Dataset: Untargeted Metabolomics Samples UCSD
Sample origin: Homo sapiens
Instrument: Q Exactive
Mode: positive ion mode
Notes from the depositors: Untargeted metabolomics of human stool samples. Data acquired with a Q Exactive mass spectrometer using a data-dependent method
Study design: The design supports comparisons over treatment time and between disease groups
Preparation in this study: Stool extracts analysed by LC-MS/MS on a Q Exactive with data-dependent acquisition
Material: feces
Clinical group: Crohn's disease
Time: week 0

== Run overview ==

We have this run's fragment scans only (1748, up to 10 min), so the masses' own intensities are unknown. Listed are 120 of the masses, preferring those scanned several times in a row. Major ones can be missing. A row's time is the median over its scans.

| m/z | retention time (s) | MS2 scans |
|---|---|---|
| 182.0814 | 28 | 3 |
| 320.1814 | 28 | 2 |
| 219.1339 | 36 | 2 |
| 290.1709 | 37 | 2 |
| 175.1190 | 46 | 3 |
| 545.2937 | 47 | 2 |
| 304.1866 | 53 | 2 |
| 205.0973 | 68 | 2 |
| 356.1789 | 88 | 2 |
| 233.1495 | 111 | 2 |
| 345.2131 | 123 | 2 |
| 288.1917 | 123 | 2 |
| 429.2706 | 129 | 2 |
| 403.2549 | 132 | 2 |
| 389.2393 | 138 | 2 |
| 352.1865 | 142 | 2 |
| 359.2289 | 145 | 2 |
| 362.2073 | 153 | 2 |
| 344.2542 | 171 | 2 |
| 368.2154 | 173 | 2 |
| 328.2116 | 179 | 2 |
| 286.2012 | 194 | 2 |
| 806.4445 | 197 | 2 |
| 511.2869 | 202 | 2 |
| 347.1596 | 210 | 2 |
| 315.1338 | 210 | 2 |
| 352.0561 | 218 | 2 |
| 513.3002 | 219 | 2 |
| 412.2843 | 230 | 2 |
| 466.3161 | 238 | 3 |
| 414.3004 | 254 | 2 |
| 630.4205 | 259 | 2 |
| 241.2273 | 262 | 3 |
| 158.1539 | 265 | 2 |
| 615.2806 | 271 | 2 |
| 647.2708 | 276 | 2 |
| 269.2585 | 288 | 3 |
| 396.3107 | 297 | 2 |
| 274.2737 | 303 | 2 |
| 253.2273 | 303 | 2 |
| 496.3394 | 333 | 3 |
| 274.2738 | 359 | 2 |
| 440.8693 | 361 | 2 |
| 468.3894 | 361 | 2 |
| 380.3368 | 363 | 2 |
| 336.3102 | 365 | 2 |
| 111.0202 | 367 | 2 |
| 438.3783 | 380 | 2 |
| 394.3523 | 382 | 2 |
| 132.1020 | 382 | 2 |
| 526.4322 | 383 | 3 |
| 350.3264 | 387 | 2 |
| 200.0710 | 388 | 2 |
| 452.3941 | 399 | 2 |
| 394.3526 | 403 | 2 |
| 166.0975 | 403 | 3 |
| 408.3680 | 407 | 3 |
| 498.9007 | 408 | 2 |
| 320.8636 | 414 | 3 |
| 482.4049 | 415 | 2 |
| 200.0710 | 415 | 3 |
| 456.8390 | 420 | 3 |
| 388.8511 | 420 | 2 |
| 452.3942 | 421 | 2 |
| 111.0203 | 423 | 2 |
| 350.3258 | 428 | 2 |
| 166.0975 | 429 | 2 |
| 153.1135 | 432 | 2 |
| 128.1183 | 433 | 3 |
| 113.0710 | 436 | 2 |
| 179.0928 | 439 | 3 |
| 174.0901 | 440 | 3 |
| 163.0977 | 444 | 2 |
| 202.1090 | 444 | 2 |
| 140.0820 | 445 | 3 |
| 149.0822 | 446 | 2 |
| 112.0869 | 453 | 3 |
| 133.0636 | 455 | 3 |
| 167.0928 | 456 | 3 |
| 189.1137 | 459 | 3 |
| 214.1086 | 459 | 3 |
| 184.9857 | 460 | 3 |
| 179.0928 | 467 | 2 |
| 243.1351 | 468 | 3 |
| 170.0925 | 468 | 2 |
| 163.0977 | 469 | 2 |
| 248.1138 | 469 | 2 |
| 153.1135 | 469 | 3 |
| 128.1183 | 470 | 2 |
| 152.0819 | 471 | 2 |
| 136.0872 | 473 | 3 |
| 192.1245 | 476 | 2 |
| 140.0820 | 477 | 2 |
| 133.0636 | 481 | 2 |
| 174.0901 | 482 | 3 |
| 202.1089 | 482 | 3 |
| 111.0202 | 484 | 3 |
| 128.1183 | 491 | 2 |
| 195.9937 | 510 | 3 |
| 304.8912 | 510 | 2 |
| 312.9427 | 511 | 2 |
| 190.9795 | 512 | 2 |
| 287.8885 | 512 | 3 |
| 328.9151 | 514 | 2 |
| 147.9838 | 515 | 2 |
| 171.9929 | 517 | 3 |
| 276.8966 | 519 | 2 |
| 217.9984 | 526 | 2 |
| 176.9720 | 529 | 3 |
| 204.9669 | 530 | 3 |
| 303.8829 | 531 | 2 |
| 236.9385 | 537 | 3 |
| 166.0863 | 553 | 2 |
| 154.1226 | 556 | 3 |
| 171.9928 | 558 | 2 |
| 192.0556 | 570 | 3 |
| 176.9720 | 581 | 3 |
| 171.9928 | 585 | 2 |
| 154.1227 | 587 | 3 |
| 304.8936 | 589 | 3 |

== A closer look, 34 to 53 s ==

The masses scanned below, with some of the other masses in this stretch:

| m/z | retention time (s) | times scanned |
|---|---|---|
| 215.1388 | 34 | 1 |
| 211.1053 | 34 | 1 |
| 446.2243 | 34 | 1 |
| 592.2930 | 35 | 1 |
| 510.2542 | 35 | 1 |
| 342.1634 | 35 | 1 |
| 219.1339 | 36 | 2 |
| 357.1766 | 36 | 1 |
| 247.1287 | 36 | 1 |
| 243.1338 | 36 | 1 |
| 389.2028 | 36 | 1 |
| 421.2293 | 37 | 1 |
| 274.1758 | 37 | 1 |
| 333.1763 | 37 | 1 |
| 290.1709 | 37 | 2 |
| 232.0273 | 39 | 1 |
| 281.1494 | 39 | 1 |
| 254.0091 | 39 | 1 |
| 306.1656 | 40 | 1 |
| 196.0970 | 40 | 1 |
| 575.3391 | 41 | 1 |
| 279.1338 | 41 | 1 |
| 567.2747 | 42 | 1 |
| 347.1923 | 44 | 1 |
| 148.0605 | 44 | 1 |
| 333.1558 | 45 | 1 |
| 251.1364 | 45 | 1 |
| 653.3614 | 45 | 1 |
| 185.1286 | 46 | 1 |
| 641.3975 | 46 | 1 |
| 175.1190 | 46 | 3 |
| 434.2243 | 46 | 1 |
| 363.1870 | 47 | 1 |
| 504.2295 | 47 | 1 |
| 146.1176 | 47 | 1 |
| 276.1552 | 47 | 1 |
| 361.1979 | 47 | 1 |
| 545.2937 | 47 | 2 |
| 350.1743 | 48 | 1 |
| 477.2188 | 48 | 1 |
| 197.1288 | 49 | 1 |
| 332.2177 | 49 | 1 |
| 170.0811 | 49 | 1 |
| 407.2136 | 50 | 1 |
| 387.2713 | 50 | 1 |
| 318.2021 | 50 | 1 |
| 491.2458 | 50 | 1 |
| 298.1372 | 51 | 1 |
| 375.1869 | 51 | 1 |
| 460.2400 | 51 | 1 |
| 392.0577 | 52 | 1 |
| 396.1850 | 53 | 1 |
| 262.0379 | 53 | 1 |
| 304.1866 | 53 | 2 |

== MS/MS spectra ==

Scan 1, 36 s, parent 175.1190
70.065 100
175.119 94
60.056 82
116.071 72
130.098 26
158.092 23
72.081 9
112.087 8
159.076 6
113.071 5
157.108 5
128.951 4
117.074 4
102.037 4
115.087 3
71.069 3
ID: Putatively Arginine (C6H14N4O2, [M+H]+): N=C(N)NCCCC(N)C(=O)O. Class: Organic acids and derivatives > Carboxylic acids and derivatives.
Fragment ions: 70.065 = C4H8N+; 72.081 = C4H10N+; 112.087 = C5H10N3+; 113.071 = C5H9N2O+; 115.087 = C5H11N2O+; 116.071 = C5H10NO2+; 130.098 = C5H12N3O+; 157.108 = C6H13N4O+; 158.092 = C6H12N3O2+; 175.119 = C6H15N4O2+ (precursor)

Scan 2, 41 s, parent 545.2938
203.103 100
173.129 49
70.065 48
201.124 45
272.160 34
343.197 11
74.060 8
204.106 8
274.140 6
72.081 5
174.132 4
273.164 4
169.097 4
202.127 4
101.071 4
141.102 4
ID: Likely formula C23H40N6O9 ([M+H]+, ion C23H41N6O9+). Estimated probability 0.87. Likely class: Polypeptides.
Fragment ions: 70.065 = C4H8N+; 72.081 = C4H10N+; 74.060 = C3H8NO+; 169.097 = C8H13N2O2+; 173.129 = C8H17N2O2+; 201.124 = C9H17N2O3+; 203.103 = C8H15N2O4+; 272.160 = C12H22N3O4+; 274.140 = C11H20N3O5+
Candidates for C23H40N6O9 [M+H]+, with the chance of each: CC(NC(=O)C(NC(=O)C(N)C(C)O)C(C)C)C(=O)NC(C)C(=O)N1CCCC1C(=O)NC(CO)C(=O)O 0.46; none of these 0.54

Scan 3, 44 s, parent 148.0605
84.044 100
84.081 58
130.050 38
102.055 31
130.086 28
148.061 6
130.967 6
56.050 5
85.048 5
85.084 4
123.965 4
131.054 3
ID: glutamic acid, NC(CCC(=O)O)C(=O)O; C5H9NO4, [M+H]+. No standard was run. Estimated probability 0.98. Likely class: Carboxylic acids and derivatives.
Fragment ions: 56.050 = C3H6N+; 84.044 = C4H6NO+; 102.055 = C4H8NO2+; 130.050 = C5H8NO3+; 148.061 = C5H10NO4+ (precursor)
Candidates for C5H9NO4 [M+H]+, with the chance of each: glutamic acid, NC(CCC(=O)O)C(=O)O 0.98; none of these 0.02

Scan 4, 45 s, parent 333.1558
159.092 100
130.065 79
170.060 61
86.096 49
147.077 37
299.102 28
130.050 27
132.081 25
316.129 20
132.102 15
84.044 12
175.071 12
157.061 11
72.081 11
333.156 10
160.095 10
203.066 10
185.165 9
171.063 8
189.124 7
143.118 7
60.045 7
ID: Tentatively tryptophylglutamine, NC(=O)CCC(NC(=O)C(N)Cc1c[nH]c2ccccc12)C(=O)O or a related isomer (C16H20N4O4, [M+H]+). Estimated probability 0.54. Likely class: Carboxylic acids and derivatives.
Fragment ions: 60.045 = C2H6NO+; 72.081 = C4H10N+; 84.044 = C4H6NO+; 86.096 = C5H12N+; 130.050 = C5H8NO3+; 130.065 = C9H8N+; 132.081 = C9H10N+; 132.102 = C6H14NO2+; 143.118 = C7H15N2O+; 147.077 = C5H11N2O3+; 157.061 = C6H9N2O3+; 159.092 = C10H11N2+; 170.060 = C11H8NO+; 175.071 = C6H11N2O4+; 189.124 = C8H17N2O3+; 316.129 = C16H18N3O4+; 333.156 = C16H21N4O4+ (precursor)

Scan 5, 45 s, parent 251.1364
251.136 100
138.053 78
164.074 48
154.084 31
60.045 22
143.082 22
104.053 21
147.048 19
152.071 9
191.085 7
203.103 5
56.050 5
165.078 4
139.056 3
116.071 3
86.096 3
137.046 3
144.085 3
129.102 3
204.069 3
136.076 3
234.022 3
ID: Likely formula C11H20N2O3 ([M+Na]+, ion C11H20N2NaO3+). Estimated probability 0.94. Likely class: Carboxylic acids and derivatives.
Fragment ions: 56.050 = C3H6N+; 60.045 = C2H6NO+; 86.096 = C5H12N+; 116.071 = C5H10NO2+; 129.102 = C6H13N2O+; 138.053 = C5H9NNaO2+; 143.082 = C6H11N2O2+; 152.071 = C8H10NO2+; 154.084 = C6H13NNaO2+; 251.136 = C11H20N2NaO3+ (precursor)

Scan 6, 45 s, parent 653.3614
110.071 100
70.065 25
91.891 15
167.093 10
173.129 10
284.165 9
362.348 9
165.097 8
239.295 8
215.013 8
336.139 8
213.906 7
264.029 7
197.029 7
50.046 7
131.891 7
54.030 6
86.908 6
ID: Small ions: 173.129 C8H17N2O2+, 167.093 C7H11N4O+, 110.071 C5H8N3+, 70.065 C4H8N+. Commonly read as 110.071 (histidine immonium), 70.065 (proline immonium), though other structures fit.

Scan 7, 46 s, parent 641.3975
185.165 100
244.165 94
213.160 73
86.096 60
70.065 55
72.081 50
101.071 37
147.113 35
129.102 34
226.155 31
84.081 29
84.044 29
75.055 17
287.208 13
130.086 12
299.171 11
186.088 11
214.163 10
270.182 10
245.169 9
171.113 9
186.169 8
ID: Small ions: 171.113 C8H15N2O2+, 147.113 C6H15N2O2+, 130.086 C6H12NO2+, 129.102 C6H13N2O+, 101.071 C4H9N2O+, 86.096 C5H12N+, 84.081 C5H10N+, 84.044 C4H6NO+, 75.055 C2H7N2O+, 72.081 C4H10N+, 70.065 C4H8N+. Commonly read as 86.096 (leucine or isoleucine immonium), 84.081 (lysine or pipecolate immonium), 84.044 (glutamate or glutamine fragment), though other structures fit.

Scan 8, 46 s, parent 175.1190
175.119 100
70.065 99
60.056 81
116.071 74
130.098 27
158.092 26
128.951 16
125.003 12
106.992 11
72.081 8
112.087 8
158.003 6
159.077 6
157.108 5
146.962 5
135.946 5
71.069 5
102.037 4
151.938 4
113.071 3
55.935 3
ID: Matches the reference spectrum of Arginine. Formula C6H14N4O2, ion [M+H]+, structure N=C(N)NCCCC(N)C(=O)O. Isomers are not excluded. Belongs to Carboxylic acids and derivatives.
Fragment ions: 70.065 = C4H8N+; 72.081 = C4H10N+; 112.087 = C5H10N3+; 113.071 = C5H9N2O+; 116.071 = C5H10NO2+; 130.098 = C5H12N3O+; 157.108 = C6H13N4O+; 158.092 = C6H12N3O2+; 175.119 = C6H15N4O2+ (precursor)

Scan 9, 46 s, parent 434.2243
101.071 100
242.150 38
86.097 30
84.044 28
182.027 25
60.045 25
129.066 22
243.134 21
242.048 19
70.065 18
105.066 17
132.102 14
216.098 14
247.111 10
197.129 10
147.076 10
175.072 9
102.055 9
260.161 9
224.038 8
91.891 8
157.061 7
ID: Likely formula C17H31N5O8 ([M+H]+, ion C17H32N5O8+). Estimated probability 0.97. Likely class: Polypeptides.
Fragment ions: 60.045 = C2H6NO+; 70.065 = C4H8N+; 84.044 = C4H6NO+; 86.097 = C5H12N+; 101.071 = C4H9N2O+; 102.055 = C4H8NO2+; 105.066 = C3H9N2O2+; 129.066 = C5H9N2O2+; 132.102 = C6H14NO2+; 147.076 = C5H11N2O3+; 157.061 = C6H9N2O3+; 175.072 = C6H11N2O4+; 197.129 = C10H17N2O2+; 216.098 = C8H14N3O4+; 242.150 = C11H20N3O3+; 243.134 = C11H19N2O4+; 260.161 = C11H22N3O4+

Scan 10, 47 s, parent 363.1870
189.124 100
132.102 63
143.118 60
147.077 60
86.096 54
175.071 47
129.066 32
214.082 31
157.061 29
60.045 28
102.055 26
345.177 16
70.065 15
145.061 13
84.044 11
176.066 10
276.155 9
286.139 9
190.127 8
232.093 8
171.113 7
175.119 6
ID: Likely formula C14H26N4O7 ([M+H]+, ion C14H27N4O7+). Estimated probability 1.00. Likely class: Polypeptides.
Fragment ions: 60.045 = C2H6NO+; 70.065 = C4H8N+; 84.044 = C4H6NO+; 86.096 = C5H12N+; 102.055 = C4H8NO2+; 129.066 = C5H9N2O2+; 132.102 = C6H14NO2+; 143.118 = C7H15N2O+; 145.061 = C5H9N2O3+; 147.077 = C5H11N2O3+; 157.061 = C6H9N2O3+; 171.113 = C8H15N2O2+; 175.071 = C6H11N2O4+; 175.119 = C6H15N4O2+; 176.066 = C5H10N3O4+; 189.124 = C8H17N2O3+; 214.082 = C8H12N3O4+; 232.093 = C8H14N3O5+; 276.155 = C11H22N3O5+; 286.139 = C12H20N3O5+; 345.177 = C14H25N4O6+
Candidates for C14H26N4O7 [M+H]+, with the chance of each: CC(C)CC(NC(=O)CNC(=O)C(CO)NC(=O)C(N)CO)C(=O)O (in silico) 0.15; none of these 0.85

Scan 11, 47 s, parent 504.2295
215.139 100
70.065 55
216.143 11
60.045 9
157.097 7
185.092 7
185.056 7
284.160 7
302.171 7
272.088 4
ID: Likely formula C20H33N5O10 ([M+H]+, ion C20H34N5O10+). Estimated probability 0.99. Likely class: Polypeptides.
Fragment ions: 60.045 = C2H6NO+; 70.065 = C4H8N+; 157.097 = C7H13N2O2+; 185.056 = C7H9N2O4+; 185.092 = C8H13N2O3+; 215.139 = C10H19N2O3+; 272.088 = C10H14N3O6+; 284.160 = C13H22N3O4+; 302.171 = C13H24N3O5+
Candidates for C20H33N5O10 [M+H]+, with the chance of each: CC(C)C(NC(=O)C1CCCN1C(=O)C(CO)NC(=O)C(CC(=O)O)NC(=O)C(N)CO)C(=O)O (in silico) 0.19; none of these 0.81

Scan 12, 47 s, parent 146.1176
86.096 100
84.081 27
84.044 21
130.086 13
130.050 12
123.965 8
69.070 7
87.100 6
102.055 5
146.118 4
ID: Composition C7H16NO2+; not identified further. Estimated probability 1.00. Likely class: Carboxylic acids and derivatives.
Fragment ions: 69.070 = C5H9+; 84.044 = C4H6NO+; 84.081 = C5H10N+; 86.096 = C5H12N+; 102.055 = C4H8NO2+; 130.086 = C6H12NO2+; 146.118 = C7H16NO2+ (precursor)

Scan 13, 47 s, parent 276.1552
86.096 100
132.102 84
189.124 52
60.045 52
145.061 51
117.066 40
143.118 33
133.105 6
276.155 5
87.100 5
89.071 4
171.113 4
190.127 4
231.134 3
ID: Composition C11H22N3O5+; not identified further. Estimated probability 1.00. Likely class: Carboxylic acids and derivatives.
Fragment ions: 60.045 = C2H6NO+; 86.096 = C5H12N+; 89.071 = C3H9N2O+; 117.066 = C4H9N2O2+; 132.102 = C6H14NO2+; 143.118 = C7H15N2O+; 145.061 = C5H9N2O3+; 171.113 = C8H15N2O2+; 189.124 = C8H17N2O3+; 276.155 = C11H22N3O5+ (precursor)

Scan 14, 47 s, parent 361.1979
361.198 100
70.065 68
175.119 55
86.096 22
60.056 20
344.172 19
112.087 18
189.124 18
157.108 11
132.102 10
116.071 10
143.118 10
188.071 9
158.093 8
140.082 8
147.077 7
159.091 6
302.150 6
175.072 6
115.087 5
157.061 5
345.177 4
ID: Likely formula C17H24N6O3 ([M+H]+, ion C17H25N6O3+). Estimated probability 0.93. Likely class: Carboxylic acids and derivatives.
Fragment ions: 70.065 = C4H8N+; 86.096 = C5H12N+; 112.087 = C5H10N3+; 115.087 = C5H11N2O+; 116.071 = C5H10NO2+; 132.102 = C6H14NO2+; 140.082 = C6H10N3O+; 143.118 = C7H15N2O+; 147.077 = C5H11N2O3+; 157.061 = C6H9N2O3+; 157.108 = C6H13N4O+; 158.093 = C6H12N3O2+; 159.091 = C10H11N2+; 175.119 = C6H15N4O2+; 188.071 = C11H10NO2+; 189.124 = C8H17N2O3+; 302.150 = C16H20N3O3+; 344.172 = C17H22N5O3+; 361.198 = C17H25N6O3+ (precursor)
Candidates for C17H24N6O3 [M+H]+, with the chance of each: N=C(N)NCCCC(N)C(=O)NC(Cc1c[nH]c2ccccc12)C(=O)O 0.19; none of these 0.81

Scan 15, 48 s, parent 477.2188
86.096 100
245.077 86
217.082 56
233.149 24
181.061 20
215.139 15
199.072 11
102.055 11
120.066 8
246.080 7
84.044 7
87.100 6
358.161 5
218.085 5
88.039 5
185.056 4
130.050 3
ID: Likely formula C19H32N4O10 ([M+H]+, ion C19H33N4O10+). Estimated probability 1.00. Likely class: Polypeptides.
Fragment ions: 84.044 = C4H6NO+; 86.096 = C5H12N+; 88.039 = C3H6NO2+; 102.055 = C4H8NO2+; 120.066 = C4H10NO3+; 181.061 = C8H9N2O3+; 199.072 = C8H11N2O4+; 215.139 = C10H19N2O3+; 217.082 = C8H13N2O5+; 233.149 = C10H21N2O4+; 245.077 = C9H13N2O6+; 358.161 = C15H24N3O7+

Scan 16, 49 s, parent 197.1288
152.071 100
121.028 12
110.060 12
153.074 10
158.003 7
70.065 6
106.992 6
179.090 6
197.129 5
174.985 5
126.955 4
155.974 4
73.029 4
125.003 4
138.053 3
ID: Composition C10H17N2O2+; not identified further. Estimated probability 0.92.
Fragment ions: 70.065 = C4H8N+; 73.029 = C3H5O2+; 110.060 = C6H8NO+; 152.071 = C8H10NO2+; 197.129 = C10H17N2O2+ (precursor)
Candidates for C10H13NO2 [M+NH4]+, with the chance of each: phenacetin, CCOc1ccc(NC(C)=O)cc1 0.48; 3,4-Methylenedioxyamphetamine (MDA), CC(N)Cc1ccc2c(c1)OCO2 0.04; none of these 0.48

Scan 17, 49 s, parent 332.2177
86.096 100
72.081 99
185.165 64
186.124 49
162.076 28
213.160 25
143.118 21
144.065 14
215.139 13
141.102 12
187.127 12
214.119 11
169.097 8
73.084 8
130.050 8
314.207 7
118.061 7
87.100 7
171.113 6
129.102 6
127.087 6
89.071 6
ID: Likely formula C15H29N3O5 ([M+H]+, ion C15H30N3O5+). Estimated probability 0.94.
Fragment ions: 72.081 = C4H10N+; 86.096 = C5H12N+; 89.071 = C3H9N2O+; 118.061 = C3H8N3O2+; 127.087 = C6H11N2O+; 129.102 = C6H13N2O+; 130.050 = C5H8NO3+; 141.102 = C7H13N2O+; 143.118 = C7H15N2O+; 144.065 = C6H10NO3+; 162.076 = C6H12NO4+; 169.097 = C8H13N2O2+; 171.113 = C8H15N2O2+; 185.165 = C10H21N2O+; 186.124 = C8H16N3O2+; 213.160 = C11H21N2O2+; 214.119 = C9H16N3O3+; 215.139 = C10H19N2O3+; 314.207 = C15H28N3O4+
Candidates for C15H29N3O5 [M+H]+, with the chance of each: Leu-Val-Thr, CC(C)CC(N)C(=O)NC(C(=O)NC(C(=O)O)C(C)O)C(C)C 0.08; Ile-Val-Thr, CCC(C)C(N)C(=O)NC(C(=O)NC(C(=O)O)C(C)O)C(C)C 0.03; none of these 0.89

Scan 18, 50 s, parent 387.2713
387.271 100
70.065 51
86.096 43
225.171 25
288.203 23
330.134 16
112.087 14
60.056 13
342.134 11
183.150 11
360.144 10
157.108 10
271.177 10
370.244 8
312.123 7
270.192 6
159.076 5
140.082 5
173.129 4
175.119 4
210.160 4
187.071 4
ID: Likely formula C17H34N6O4 ([M+H]+, ion C17H35N6O4+). Estimated probability 0.96.
Fragment ions: 70.065 = C4H8N+; 86.096 = C5H12N+; 112.087 = C5H10N3+; 140.082 = C6H10N3O+; 157.108 = C6H13N4O+; 159.076 = C6H11N2O3+; 173.129 = C8H17N2O2+; 175.119 = C6H15N4O2+; 183.150 = C10H19N2O+; 187.071 = C7H11N2O4+; 210.160 = C11H20N3O+; 225.171 = C11H21N4O+; 270.192 = C12H24N5O2+; 271.177 = C12H23N4O3+; 288.203 = C12H26N5O3+; 387.271 = C17H35N6O4+ (precursor)

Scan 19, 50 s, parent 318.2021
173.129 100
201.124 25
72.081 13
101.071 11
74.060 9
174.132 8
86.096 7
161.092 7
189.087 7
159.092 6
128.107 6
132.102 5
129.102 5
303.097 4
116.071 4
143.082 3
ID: Likely formula C14H27N3O5 ([M+H]+, ion C14H28N3O5+). Estimated probability 0.98. Likely class: Polypeptides.
Fragment ions: 72.081 = C4H10N+; 74.060 = C3H8NO+; 86.096 = C5H12N+; 101.071 = C4H9N2O+; 128.107 = C7H14NO+; 129.102 = C6H13N2O+; 132.102 = C6H14NO2+; 159.092 = C10H11N2+; 161.092 = C6H13N2O3+; 173.129 = C8H17N2O2+; 189.087 = C7H13N2O4+; 201.124 = C9H17N2O3+
Candidates for C14H27N3O5 [M+H]+, with the chance of each: Thr-Val-Val, CC(C)C(NC(=O)C(NC(=O)C(N)C(C)O)C(C)C)C(=O)O 0.16; Ser-Leu-Val, CC(C)CC(NC(=O)C(N)CO)C(=O)NC(C(=O)O)C(C)C 0.03; none of these 0.81

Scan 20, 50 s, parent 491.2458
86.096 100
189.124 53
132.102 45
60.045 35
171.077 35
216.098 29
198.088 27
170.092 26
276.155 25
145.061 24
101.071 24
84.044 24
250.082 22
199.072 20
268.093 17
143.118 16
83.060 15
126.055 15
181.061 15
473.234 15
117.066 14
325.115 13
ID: Likely formula C19H34N6O9 ([M+H]+, ion C19H35N6O9+). Estimated probability 0.98. Likely class: Polypeptides.
Fragment ions: 60.045 = C2H6NO+; 83.060 = C4H7N2+; 84.044 = C4H6NO+; 86.096 = C5H12N+; 101.071 = C4H9N2O+; 117.066 = C4H9N2O2+; 126.055 = C6H8NO2+; 132.102 = C6H14NO2+; 143.118 = C7H15N2O+; 145.061 = C5H9N2O3+; 170.092 = C7H12N3O2+; 171.077 = C7H11N2O3+; 181.061 = C8H9N2O3+; 189.124 = C8H17N2O3+; 198.088 = C8H12N3O3+; 199.072 = C8H11N2O4+; 216.098 = C8H14N3O4+; 250.082 = C11H12N3O4+; 268.093 = C11H14N3O5+; 276.155 = C11H22N3O5+; 325.115 = C15H19NO7+•; 473.234 = C19H33N6O8+
Candidates for C19H34N6O9 [M+H]+, with the chance of each: CC(C)CC(NC(=O)CNC(=O)C(CO)NC(=O)C(CO)NC(=O)C(N)CCC(N)=O)C(=O)O (in silico) 0.13; none of these 0.87

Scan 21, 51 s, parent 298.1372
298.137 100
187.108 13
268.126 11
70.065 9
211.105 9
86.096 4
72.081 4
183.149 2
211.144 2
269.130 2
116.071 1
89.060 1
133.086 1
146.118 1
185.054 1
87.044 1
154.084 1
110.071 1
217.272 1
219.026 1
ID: Likely formula C11H21N3O5 ([M+Na]+, ion C11H21N3NaO5+). Estimated probability 0.98.
Fragment ions: 70.065 = C4H8N+; 72.081 = C4H10N+; 86.096 = C5H12N+; 87.044 = C4H7O2+; 89.060 = C4H9O2+; 110.071 = C5H8N3+; 116.071 = C5H10NO2+; 133.086 = C6H13O3+; 146.118 = C7H16NO2+; 154.084 = C6H13NNaO2+; 183.149 = C10H19N2O+; 185.054 = C5H10N2NaO4+; 187.108 = C8H15N2O3+; 211.105 = C8H16N2NaO3+; 211.144 = C11H19N2O2+; 268.126 = C10H19N3NaO4+; 298.137 = C11H21N3NaO5+ (precursor)

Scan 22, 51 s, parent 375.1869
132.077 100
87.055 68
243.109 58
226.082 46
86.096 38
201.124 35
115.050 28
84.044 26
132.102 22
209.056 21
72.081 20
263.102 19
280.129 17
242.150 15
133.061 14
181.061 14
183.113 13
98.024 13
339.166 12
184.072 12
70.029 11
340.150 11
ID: Tentative composition C15H27N4O7+. Estimated probability 0.55.
Fragment ions: 70.029 = C3H4NO+; 72.081 = C4H10N+; 84.044 = C4H6NO+; 86.096 = C5H12N+; 87.055 = C3H7N2O+; 98.024 = C4H4NO2+; 115.050 = C4H7N2O2+; 132.077 = C4H10N3O2+; 132.102 = C6H14NO2+; 133.061 = C4H9N2O3+; 181.061 = C8H9N2O3+; 183.113 = C9H15N2O2+; 184.072 = C7H10N3O3+; 201.124 = C9H17N2O3+; 226.082 = C9H12N3O4+; 242.150 = C11H20N3O3+; 243.109 = C9H15N4O4+; 263.102 = C13H15N2O4+; 280.129 = C13H18N3O4+; 339.166 = C15H23N4O5+; 340.150 = C15H22N3O6+
Candidates for C15H26N4O7 [M+H]+, with the chance of each: Gln-Asp-Ile, CCC(C)C(NC(=O)C(CC(=O)O)NC(=O)C(N)CCC(N)=O)C(=O)O 0.07; Asp-Gln-Ile, CCC(C)C(NC(=O)C(CCC(N)=O)NC(=O)C(N)CC(=O)O)C(=O)O 0.05; Asp-Gln-Leu, CC(C)CC(NC(=O)C(CCC(N)=O)NC(=O)C(N)CC(=O)O)C(=O)O 0.04; none of these 0.84

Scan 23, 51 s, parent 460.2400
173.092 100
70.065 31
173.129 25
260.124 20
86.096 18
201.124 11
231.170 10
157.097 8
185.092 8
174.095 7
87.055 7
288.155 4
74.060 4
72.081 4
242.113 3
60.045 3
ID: Likely formula C19H33N5O8 ([M+H]+, ion C19H34N5O8+). Estimated probability 0.97. Likely class: Polypeptides.
Fragment ions: 70.065 = C4H8N+; 86.096 = C5H12N+; 87.055 = C3H7N2O+; 157.097 = C7H13N2O2+; 173.092 = C7H13N2O3+; 173.129 = C8H17N2O2+; 185.092 = C8H13N2O3+; 201.124 = C9H17N2O3+; 231.170 = C11H23N2O3+; 260.124 = C10H18N3O5+

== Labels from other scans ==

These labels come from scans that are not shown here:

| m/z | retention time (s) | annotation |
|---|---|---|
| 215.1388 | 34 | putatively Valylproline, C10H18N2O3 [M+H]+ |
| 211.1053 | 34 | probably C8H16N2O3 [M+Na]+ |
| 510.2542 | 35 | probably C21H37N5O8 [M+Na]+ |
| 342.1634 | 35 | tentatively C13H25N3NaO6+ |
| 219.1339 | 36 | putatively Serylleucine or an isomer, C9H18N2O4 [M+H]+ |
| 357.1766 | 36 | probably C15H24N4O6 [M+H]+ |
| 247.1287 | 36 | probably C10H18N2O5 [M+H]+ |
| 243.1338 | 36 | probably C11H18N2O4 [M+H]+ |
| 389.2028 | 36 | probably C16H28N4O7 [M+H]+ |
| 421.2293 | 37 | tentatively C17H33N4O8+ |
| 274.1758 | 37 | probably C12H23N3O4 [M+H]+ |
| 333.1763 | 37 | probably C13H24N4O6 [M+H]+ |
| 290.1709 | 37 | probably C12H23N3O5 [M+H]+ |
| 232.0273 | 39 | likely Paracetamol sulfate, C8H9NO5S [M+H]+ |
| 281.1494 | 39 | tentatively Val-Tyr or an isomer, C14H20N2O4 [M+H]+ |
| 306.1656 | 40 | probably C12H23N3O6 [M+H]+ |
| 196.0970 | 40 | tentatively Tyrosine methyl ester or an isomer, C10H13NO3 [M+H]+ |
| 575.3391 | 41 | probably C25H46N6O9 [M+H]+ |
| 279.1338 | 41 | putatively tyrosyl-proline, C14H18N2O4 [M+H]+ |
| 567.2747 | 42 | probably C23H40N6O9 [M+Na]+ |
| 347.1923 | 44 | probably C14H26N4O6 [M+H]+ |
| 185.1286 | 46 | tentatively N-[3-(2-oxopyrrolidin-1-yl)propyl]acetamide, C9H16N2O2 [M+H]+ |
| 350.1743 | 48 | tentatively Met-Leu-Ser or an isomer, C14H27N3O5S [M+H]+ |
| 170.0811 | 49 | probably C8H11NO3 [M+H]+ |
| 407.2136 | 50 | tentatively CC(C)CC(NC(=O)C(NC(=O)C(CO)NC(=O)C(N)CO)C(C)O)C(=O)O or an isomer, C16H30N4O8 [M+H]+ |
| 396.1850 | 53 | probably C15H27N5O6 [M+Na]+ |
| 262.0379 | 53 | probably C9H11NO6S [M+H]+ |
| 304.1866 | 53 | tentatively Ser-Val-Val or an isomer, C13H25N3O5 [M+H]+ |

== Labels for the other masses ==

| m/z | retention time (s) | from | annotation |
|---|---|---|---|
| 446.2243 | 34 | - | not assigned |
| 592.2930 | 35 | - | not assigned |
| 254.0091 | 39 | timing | probably [M+Na]+ of the molecule that gives 232.0273 (likely Paracetamol sulfate) |
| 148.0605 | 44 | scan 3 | glutamic acid, C5H9NO4 [M+H]+ |
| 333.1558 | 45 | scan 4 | tentatively tryptophylglutamine or an isomer, C16H20N4O4 [M+H]+ |
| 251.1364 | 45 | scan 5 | probably C11H20N2O3 [M+Na]+ |
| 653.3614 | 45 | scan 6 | not assigned |
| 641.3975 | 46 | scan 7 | not assigned |
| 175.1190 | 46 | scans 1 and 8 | putatively Arginine, C6H14N4O2 [M+H]+ |
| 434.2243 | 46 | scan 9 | probably C17H31N5O8 [M+H]+ |
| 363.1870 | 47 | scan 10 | probably C14H26N4O7 [M+H]+ |
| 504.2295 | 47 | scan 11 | probably C20H33N5O10 [M+H]+ |
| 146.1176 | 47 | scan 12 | C7H16NO2+ |
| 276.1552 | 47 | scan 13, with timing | probably [M+H]+ of the molecule that gives 298.1372 (C11H21N3O5) |
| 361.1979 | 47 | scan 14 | probably C17H24N6O3 [M+H]+ |
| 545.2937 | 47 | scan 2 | probably C23H40N6O9 [M+H]+ |
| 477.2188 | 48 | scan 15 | probably C19H32N4O10 [M+H]+ |
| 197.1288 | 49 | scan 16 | C10H17N2O2+ |
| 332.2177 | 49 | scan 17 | probably C15H29N3O5 [M+H]+ |
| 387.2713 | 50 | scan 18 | probably C17H34N6O4 [M+H]+ |
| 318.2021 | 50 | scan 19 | probably C14H27N3O5 [M+H]+ |
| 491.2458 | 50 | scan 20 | probably C19H34N6O9 [M+H]+ |
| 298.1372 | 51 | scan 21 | probably C11H21N3O5 [M+Na]+ |
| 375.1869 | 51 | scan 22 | tentatively C15H27N4O7+ |
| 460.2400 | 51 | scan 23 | probably C19H33N5O8 [M+H]+ |
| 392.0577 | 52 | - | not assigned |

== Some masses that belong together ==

- At 39 s, 2 masses probably come from one molecule, likely Paracetamol sulfate (C8H9NO5S): 232.0273 [M+H]+ and 254.0091 [M+Na]+.
- At 51 s, 2 masses probably come from one molecule, C11H21N3O5: 298.1372 [M+Na]+ and 276.1552 [M+H]+.